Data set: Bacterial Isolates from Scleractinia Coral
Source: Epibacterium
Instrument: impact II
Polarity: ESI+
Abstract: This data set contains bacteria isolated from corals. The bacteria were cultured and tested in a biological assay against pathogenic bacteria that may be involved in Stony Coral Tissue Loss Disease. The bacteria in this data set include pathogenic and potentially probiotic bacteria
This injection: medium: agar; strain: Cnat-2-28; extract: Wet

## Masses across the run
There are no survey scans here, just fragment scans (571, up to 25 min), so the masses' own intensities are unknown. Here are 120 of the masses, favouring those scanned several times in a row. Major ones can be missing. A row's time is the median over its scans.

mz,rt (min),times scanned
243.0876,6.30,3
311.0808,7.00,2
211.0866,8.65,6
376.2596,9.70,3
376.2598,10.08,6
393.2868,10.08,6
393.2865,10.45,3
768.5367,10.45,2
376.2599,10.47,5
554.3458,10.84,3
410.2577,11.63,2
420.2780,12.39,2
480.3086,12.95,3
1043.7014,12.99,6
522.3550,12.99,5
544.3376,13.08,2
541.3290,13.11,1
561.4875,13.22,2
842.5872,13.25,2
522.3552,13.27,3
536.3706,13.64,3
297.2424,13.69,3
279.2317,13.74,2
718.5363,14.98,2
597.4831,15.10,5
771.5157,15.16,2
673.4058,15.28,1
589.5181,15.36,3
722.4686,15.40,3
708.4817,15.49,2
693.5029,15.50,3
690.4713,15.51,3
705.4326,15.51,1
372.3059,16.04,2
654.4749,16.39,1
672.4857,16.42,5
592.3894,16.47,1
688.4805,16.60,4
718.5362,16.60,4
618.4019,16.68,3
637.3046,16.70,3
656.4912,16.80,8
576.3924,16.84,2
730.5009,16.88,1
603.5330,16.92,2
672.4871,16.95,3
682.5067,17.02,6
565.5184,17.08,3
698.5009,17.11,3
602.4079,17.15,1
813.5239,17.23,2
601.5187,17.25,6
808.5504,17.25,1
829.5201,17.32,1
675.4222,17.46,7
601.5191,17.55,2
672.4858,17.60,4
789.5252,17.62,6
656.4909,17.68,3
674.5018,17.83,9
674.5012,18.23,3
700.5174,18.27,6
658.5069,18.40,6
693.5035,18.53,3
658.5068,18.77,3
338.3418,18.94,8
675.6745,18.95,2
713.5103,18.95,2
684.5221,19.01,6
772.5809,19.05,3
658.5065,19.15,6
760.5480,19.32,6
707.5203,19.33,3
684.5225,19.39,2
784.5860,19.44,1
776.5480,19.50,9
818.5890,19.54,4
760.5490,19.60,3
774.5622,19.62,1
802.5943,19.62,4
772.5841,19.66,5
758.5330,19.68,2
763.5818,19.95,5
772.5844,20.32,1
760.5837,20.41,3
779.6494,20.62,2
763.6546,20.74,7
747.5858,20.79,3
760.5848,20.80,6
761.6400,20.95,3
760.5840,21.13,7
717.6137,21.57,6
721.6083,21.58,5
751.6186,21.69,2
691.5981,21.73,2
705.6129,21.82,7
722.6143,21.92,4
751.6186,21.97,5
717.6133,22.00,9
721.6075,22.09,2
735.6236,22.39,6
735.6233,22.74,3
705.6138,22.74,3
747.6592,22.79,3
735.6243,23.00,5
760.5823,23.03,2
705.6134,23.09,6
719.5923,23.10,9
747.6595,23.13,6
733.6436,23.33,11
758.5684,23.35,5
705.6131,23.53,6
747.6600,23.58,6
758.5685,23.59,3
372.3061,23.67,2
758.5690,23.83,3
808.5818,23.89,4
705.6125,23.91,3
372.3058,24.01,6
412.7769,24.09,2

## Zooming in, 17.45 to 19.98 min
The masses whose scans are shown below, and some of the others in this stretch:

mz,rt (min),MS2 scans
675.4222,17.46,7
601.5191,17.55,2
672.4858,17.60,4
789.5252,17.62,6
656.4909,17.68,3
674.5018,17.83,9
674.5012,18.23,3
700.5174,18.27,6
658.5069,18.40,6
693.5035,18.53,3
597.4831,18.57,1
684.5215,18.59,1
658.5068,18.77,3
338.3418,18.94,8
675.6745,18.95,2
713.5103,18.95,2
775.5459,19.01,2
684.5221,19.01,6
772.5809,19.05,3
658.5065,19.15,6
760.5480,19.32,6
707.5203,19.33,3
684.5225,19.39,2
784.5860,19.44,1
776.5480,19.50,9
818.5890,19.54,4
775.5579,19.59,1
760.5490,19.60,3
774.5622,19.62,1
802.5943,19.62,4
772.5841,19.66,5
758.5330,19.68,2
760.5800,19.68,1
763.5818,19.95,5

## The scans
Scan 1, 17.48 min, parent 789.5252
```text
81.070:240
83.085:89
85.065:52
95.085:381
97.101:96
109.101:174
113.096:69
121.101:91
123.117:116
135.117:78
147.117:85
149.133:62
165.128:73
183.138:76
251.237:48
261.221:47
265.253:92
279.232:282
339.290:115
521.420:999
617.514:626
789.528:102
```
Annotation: Best ion formula, uncertain: C42H78O11P+.
Peak assignments: 81.070: C6H9+; 83.085: C6H11+; 85.065: C5H9O+; 95.085: C7H11+; 97.101: C7H13+; 109.101: C8H13+; 113.096: C7H13O+; 121.101: C9H13+; 123.117: C9H15+; 135.117: C10H15+; 147.117: C11H15+; 149.133: C11H17+; 165.128: C11H17O+; 183.138: C11H19O2+; 251.237: C17H31O+; 261.221: C18H29O+; 265.253: C18H33O+; 279.232: C18H31O2+; 339.290: C21H39O3+; 521.420: C32H57O5+; 617.514: C39H69O5+ loss of C3H9O6P; 789.528: precursor

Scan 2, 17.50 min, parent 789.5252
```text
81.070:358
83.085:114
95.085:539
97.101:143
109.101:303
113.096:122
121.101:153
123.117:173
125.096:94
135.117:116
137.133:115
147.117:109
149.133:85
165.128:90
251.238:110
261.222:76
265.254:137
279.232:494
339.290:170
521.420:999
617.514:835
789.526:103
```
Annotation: Best ion formula, uncertain: C42H78O11P+.
Peak assignments: 81.070: C6H9+; 83.085: C6H11+; 95.085: C7H11+; 97.101: C7H13+; 109.101: C8H13+; 113.096: C7H13O+; 121.101: C9H13+; 123.117: C9H15+; 125.096: C8H13O+; 135.117: C10H15+; 137.133: C10H17+; 147.117: C11H15+; 149.133: C11H17+; 165.128: C11H17O+; 251.238: C17H31O+; 261.222: C18H29O+; 265.254: C18H33O+; 279.232: C18H31O2+; 339.290: C21H39O3+; 521.420: C32H57O5+; 617.514: C39H69O5+ loss of C3H9O6P; 789.526: precursor

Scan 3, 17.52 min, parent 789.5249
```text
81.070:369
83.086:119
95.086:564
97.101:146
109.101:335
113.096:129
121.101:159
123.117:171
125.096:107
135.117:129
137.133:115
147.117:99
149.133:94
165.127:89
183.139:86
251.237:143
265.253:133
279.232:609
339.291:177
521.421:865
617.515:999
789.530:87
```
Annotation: Best ion formula, uncertain: C42H78O11P+.
Peak assignments: 81.070: C6H9+; 83.086: C6H11+; 95.086: C7H11+; 97.101: C7H13+; 109.101: C8H13+; 113.096: C7H13O+; 121.101: C9H13+; 123.117: C9H15+; 125.096: C8H13O+; 135.117: C10H15+; 137.133: C10H17+; 147.117: C11H15+; 149.133: C11H17+; 165.127: C11H17O+; 183.139: C11H19O2+; 251.237: C17H31O+; 265.253: C18H33O+; 279.232: C18H31O2+; 339.291: C21H39O3+; 521.421: C32H57O5+; 617.515: C39H69O5+ loss of C3H9O6P; 789.530: precursor

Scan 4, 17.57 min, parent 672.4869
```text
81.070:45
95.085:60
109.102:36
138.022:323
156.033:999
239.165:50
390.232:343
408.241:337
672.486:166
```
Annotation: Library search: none. Tentative formulas, best first: C37H70NO7S+, score 0.42. By mass alone: 95.085 C7H11+.

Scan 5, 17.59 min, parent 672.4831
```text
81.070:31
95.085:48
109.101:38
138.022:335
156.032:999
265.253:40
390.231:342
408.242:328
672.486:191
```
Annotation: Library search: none. Tentative formulas, best first: C37H70NO7S+, score 0.20.

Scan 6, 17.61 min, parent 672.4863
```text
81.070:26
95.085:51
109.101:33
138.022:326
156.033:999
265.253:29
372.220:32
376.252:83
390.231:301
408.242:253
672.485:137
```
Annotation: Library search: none. Tentative formulas, best first: C37H70NO7S+, score 0.38. By mass alone: 95.085 C7H11+.

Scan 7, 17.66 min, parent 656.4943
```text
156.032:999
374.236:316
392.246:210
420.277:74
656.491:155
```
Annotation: Best ion formula, uncertain: C37H70NO6S+.
Peak assignments: 156.032: C3H10NO4S+; 374.236: C19H36NO4S+; 392.246: C19H38NO5S+; 420.277: C21H42NO5S+; 656.491: precursor

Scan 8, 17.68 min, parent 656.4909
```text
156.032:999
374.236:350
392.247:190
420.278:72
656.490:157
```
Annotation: Best ion formula, uncertain: C37H70NO6S+.
Peak assignments: 156.032: C3H10NO4S+; 374.236: C19H36NO4S+; 392.247: C19H38NO5S+; 420.278: C21H42NO5S+; 656.490: precursor

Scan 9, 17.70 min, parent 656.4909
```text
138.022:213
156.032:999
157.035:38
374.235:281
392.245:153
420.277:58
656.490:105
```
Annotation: Best ion formula, uncertain: C37H70NO6S+.
Peak assignments: 138.022: C3H8NO3S+; 156.032: C3H10NO4S+; 374.235: C19H36NO4S+; 392.245: C19H38NO5S+; 420.277: C21H42NO5S+; 656.490: precursor

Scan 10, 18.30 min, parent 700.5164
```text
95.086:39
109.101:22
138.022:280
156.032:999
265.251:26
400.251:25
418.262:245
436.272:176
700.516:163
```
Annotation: Best ion formula, uncertain: C39H74NO7S+.
Peak assignments: 138.022: C3H8NO3S+; 156.032: C3H10NO4S+; 418.262: C21H40NO5S+; 436.272: C21H42NO6S+; 700.516: precursor

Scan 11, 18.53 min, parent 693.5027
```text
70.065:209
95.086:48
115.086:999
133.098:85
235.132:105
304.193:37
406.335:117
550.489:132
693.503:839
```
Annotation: Best ion formula, uncertain: C37H70N2NaO8+. This ion alone may not settle the call.
Peak assignments: 70.065: C4H8N+; 95.086: C7H11+; 115.086: C5H11N2O+; 406.335: C25H44NO3+; 693.503: precursor

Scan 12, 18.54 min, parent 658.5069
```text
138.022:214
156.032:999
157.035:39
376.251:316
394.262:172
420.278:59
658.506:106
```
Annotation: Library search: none. Tentative formulas, best first: C37H72NO6S+, score 0.32.

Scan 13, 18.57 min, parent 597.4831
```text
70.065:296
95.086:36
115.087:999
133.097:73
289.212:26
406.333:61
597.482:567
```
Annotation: Best ion formula, uncertain: C34H65N2O6+.
Peak assignments: 70.065: C4H8N+; 115.087: C5H11N2O+; 133.097: C5H13N2O2+; 406.333: C25H44NO3+ loss of C9H21NO3; 597.482: precursor

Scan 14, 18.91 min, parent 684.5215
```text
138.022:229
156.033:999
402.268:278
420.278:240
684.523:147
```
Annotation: Ion C39H74NO6S+, likely [M+H]+ of C39H73NO6S; structure open.
Peak assignments: 138.022: C3H8NO3S+; 156.033: C3H10NO4S+; 402.268: C21H40NO4S+; 420.278: C21H42NO5S+; 684.523: precursor
Candidates for C39H73NO6S [M+H]+, with the chance of each: CCCCCCCCC=CCCCCCCCC(=O)NC(COC(=O)CCCCCCCC=CCCCCCCCC)CS(=O)(=O)O (in silico) 0.08; CCCCCCCCC=CCCCCCCCC(=O)N(CC(O)CS(=O)(=O)O)C(=O)CCCCCCCC=CCCCCCCCC (in silico) 0.03; other 0.89

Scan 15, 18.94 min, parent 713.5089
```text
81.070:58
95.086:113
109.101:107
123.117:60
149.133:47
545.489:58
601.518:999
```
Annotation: Ion C40H74O8P+, likely [M+H]+ of C40H73O8P; structure open.
Peak assignments: 81.070: C6H9+; 95.086: C7H11+; 109.101: C8H13+; 123.117: C9H15+; 149.133: C11H17+; 601.518: C39H69O4+ loss of CH5O4P
Candidates for C40H73O8P [M+H]+, with the chance of each: CCCCCC=CCC=CCCCCCCCCCC(=O)OC(COC(=O)CCCCCCCC=CCCCCCC)COP(=O)(O)OC 0.09; CCCCCC=CCC=CCCCCCCCC(=O)OC(COC(=O)CCCCCCCC=CCCCCCCCC)COP(=O)(O)OC 0.06; CCCCC=CCCCCCCCC(=O)OCC(COP(=O)(O)OC)OC(=O)CCCCCCCCCCCC=CCC=CCCCCC 0.05; CCCCC=CCC=CCCCCCCCC(=O)OC(COC(=O)CCCCCCCC=CCCCCCCCCC)COP(=O)(O)OC 0.05; other 0.75

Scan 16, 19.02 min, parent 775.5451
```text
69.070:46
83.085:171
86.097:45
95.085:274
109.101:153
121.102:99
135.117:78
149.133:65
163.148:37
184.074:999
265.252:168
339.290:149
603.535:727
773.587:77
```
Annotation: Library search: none. No confident formula. By mass alone: 149.133 C11H17+, 135.117 C10H15+, 121.102 C9H13+, 109.101 C8H13+, 95.085 C7H11+, 83.085 C6H11+.

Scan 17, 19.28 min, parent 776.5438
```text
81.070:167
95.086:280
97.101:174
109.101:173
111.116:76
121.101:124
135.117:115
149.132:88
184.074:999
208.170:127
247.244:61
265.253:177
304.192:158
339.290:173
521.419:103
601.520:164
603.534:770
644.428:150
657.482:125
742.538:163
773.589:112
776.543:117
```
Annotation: Ion C41H79NO10P+, likely [M+H]+ of C41H78NO10P; structure open.
Peak assignments: 81.070: C6H9+; 95.086: C7H11+; 97.101: C7H13+; 109.101: C8H13+; 111.116: C8H15+; 121.101: C9H13+; 135.117: C10H15+; 149.132: C11H17+; 184.074: C5H15NO4P+; 208.170: C13H22NO+; 247.244: C18H31+; 265.253: C18H33O+; 304.192: C18H26NO3+; 339.290: C21H39O3+; 521.419: C32H57O5+; 601.520: C39H69O4+; 603.534: C39H71O4+ loss of C2H8NO6P; 644.428: C34H63NO8P+ loss of C7H16O2; 776.543: precursor

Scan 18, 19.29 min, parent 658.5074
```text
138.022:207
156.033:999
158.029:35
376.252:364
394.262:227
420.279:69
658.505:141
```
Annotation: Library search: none. Tentative formulas, best first: C37H72NO6S+, score 0.31.

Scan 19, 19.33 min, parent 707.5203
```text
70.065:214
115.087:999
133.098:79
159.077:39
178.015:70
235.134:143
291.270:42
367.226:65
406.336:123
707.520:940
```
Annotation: Best ion formula, uncertain: C40H71N2O8+.
Peak assignments: 70.065: C4H8N+; 115.087: C5H11N2O+; 133.098: C5H13N2O2+; 235.134: C14H19O3+; 291.270: C20H35O+; 707.520: precursor

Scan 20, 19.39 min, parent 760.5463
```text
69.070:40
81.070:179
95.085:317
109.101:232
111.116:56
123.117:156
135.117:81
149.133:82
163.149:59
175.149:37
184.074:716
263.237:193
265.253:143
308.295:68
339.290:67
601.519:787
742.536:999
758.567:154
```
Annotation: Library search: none. No confident formula. Mass differences fit H2O to 742.536. By mass alone: 163.149 C12H19+, 149.133 C11H17+, 135.117 C10H15+, 123.117 C9H15+, 111.116 C8H15+, 109.101 C8H13+, 95.085 C7H11+, 81.070 C6H9+.

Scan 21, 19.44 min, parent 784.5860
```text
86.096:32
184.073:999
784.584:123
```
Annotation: Ion C44H83NO8P+, likely [M+H]+ of C44H82NO8P; structure open.
Peak assignments: 184.073: C5H15NO4P+; 784.584: precursor

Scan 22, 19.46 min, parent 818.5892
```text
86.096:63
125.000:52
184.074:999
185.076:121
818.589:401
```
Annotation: Likely the lipid PC 36:2;O2 (C44H84NO10P, [M+H]+).
Peak assignments: 86.096: C5H12N+; 125.000: C2H6O4P+; 184.074: C5H15NO4P+; 818.589: precursor

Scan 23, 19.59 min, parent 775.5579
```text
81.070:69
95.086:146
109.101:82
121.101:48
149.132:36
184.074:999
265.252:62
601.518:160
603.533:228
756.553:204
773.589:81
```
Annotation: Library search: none. No confident formula. By mass alone: 95.086 C7H11+, 81.070 C6H9+.

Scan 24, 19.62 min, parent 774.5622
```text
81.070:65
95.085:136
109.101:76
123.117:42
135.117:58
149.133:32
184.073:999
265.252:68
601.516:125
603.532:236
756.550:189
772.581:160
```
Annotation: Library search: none. No confident formula. Mass differences fit H2O to 756.550. By mass alone: 135.117 C10H15+, 109.101 C8H13+, 95.085 C7H11+, 81.070 C6H9+.

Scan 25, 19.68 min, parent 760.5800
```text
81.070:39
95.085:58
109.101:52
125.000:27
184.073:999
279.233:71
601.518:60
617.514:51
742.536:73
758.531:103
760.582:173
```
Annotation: Ion C42H83NO8P+, likely [M+H]+ of C42H82NO8P; structure open. Class: Glycerophospholipids.
Peak assignments: 95.085: C7H11+; 109.101: C8H13+; 184.073: C5H15NO4P+; 279.233: C18H31O2+; 601.518: C39H69O4+; 617.514: C39H69O5+; 760.582: precursor

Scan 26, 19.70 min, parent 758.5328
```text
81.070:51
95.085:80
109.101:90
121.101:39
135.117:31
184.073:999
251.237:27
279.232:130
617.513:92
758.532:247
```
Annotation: Best ion formula, uncertain: C41H77NO9P+.
Peak assignments: 81.070: C6H9+; 95.085: C7H11+; 109.101: C8H13+; 184.073: C5H15NO4P+; 279.232: C18H31O2+; 617.513: C39H69O5+ loss of C2H8NO4P; 758.532: precursor

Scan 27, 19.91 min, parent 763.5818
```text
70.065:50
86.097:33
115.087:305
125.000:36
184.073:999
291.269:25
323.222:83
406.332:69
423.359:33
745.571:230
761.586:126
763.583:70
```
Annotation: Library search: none. No confident formula. Mass differences fit H2O to 745.571. By mass alone: 115.087 C5H11N2O+, 70.065 C4H8N+.

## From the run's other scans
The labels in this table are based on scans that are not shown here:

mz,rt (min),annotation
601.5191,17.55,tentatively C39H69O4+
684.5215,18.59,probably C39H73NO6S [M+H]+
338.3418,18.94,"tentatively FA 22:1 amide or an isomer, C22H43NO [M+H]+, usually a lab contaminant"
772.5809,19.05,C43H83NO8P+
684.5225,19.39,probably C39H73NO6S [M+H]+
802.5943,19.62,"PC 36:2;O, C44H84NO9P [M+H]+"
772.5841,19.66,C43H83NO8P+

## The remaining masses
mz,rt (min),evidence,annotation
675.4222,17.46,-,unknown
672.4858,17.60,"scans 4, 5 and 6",unknown
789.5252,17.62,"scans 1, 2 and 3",tentatively C42H78O11P+
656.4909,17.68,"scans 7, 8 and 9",tentatively C37H70NO6S+
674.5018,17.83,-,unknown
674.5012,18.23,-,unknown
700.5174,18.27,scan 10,tentatively C39H74NO7S+
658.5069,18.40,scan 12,unknown
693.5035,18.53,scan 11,tentatively C37H70N2NaO8+
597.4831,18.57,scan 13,tentatively C34H65N2O6+
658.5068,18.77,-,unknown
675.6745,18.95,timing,"probably [2M+H]+ of the molecule that gives 338.3418 (tentatively FA 22:1 amide or an isomer), usually a lab contaminant"
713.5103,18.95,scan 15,probably C40H73O8P [M+H]+
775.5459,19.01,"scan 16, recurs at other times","unknown (perhaps background, or a peak's tail)"
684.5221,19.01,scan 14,probably C39H73NO6S [M+H]+
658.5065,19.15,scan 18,unknown
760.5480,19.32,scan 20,unknown
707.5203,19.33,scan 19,tentatively C40H71N2O8+
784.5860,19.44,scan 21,probably C44H82NO8P [M+H]+
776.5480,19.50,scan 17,probably C41H78NO10P [M+H]+
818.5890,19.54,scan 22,"likely PC 36:2;O2, C44H84NO10P [M+H]+"
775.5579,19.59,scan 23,unknown
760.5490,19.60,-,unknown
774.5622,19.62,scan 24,unknown
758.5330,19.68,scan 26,tentatively C41H77NO9P+
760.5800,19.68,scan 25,probably C42H82NO8P [M+H]+
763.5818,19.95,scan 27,unknown

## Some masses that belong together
- At 18.94 min, 2 masses probably come from one molecule, tentatively FA 22:1 amide or an isomer (C22H43NO), usually a lab contaminant: 338.3418 [M+H]+ and 675.6745 [2M+H]+.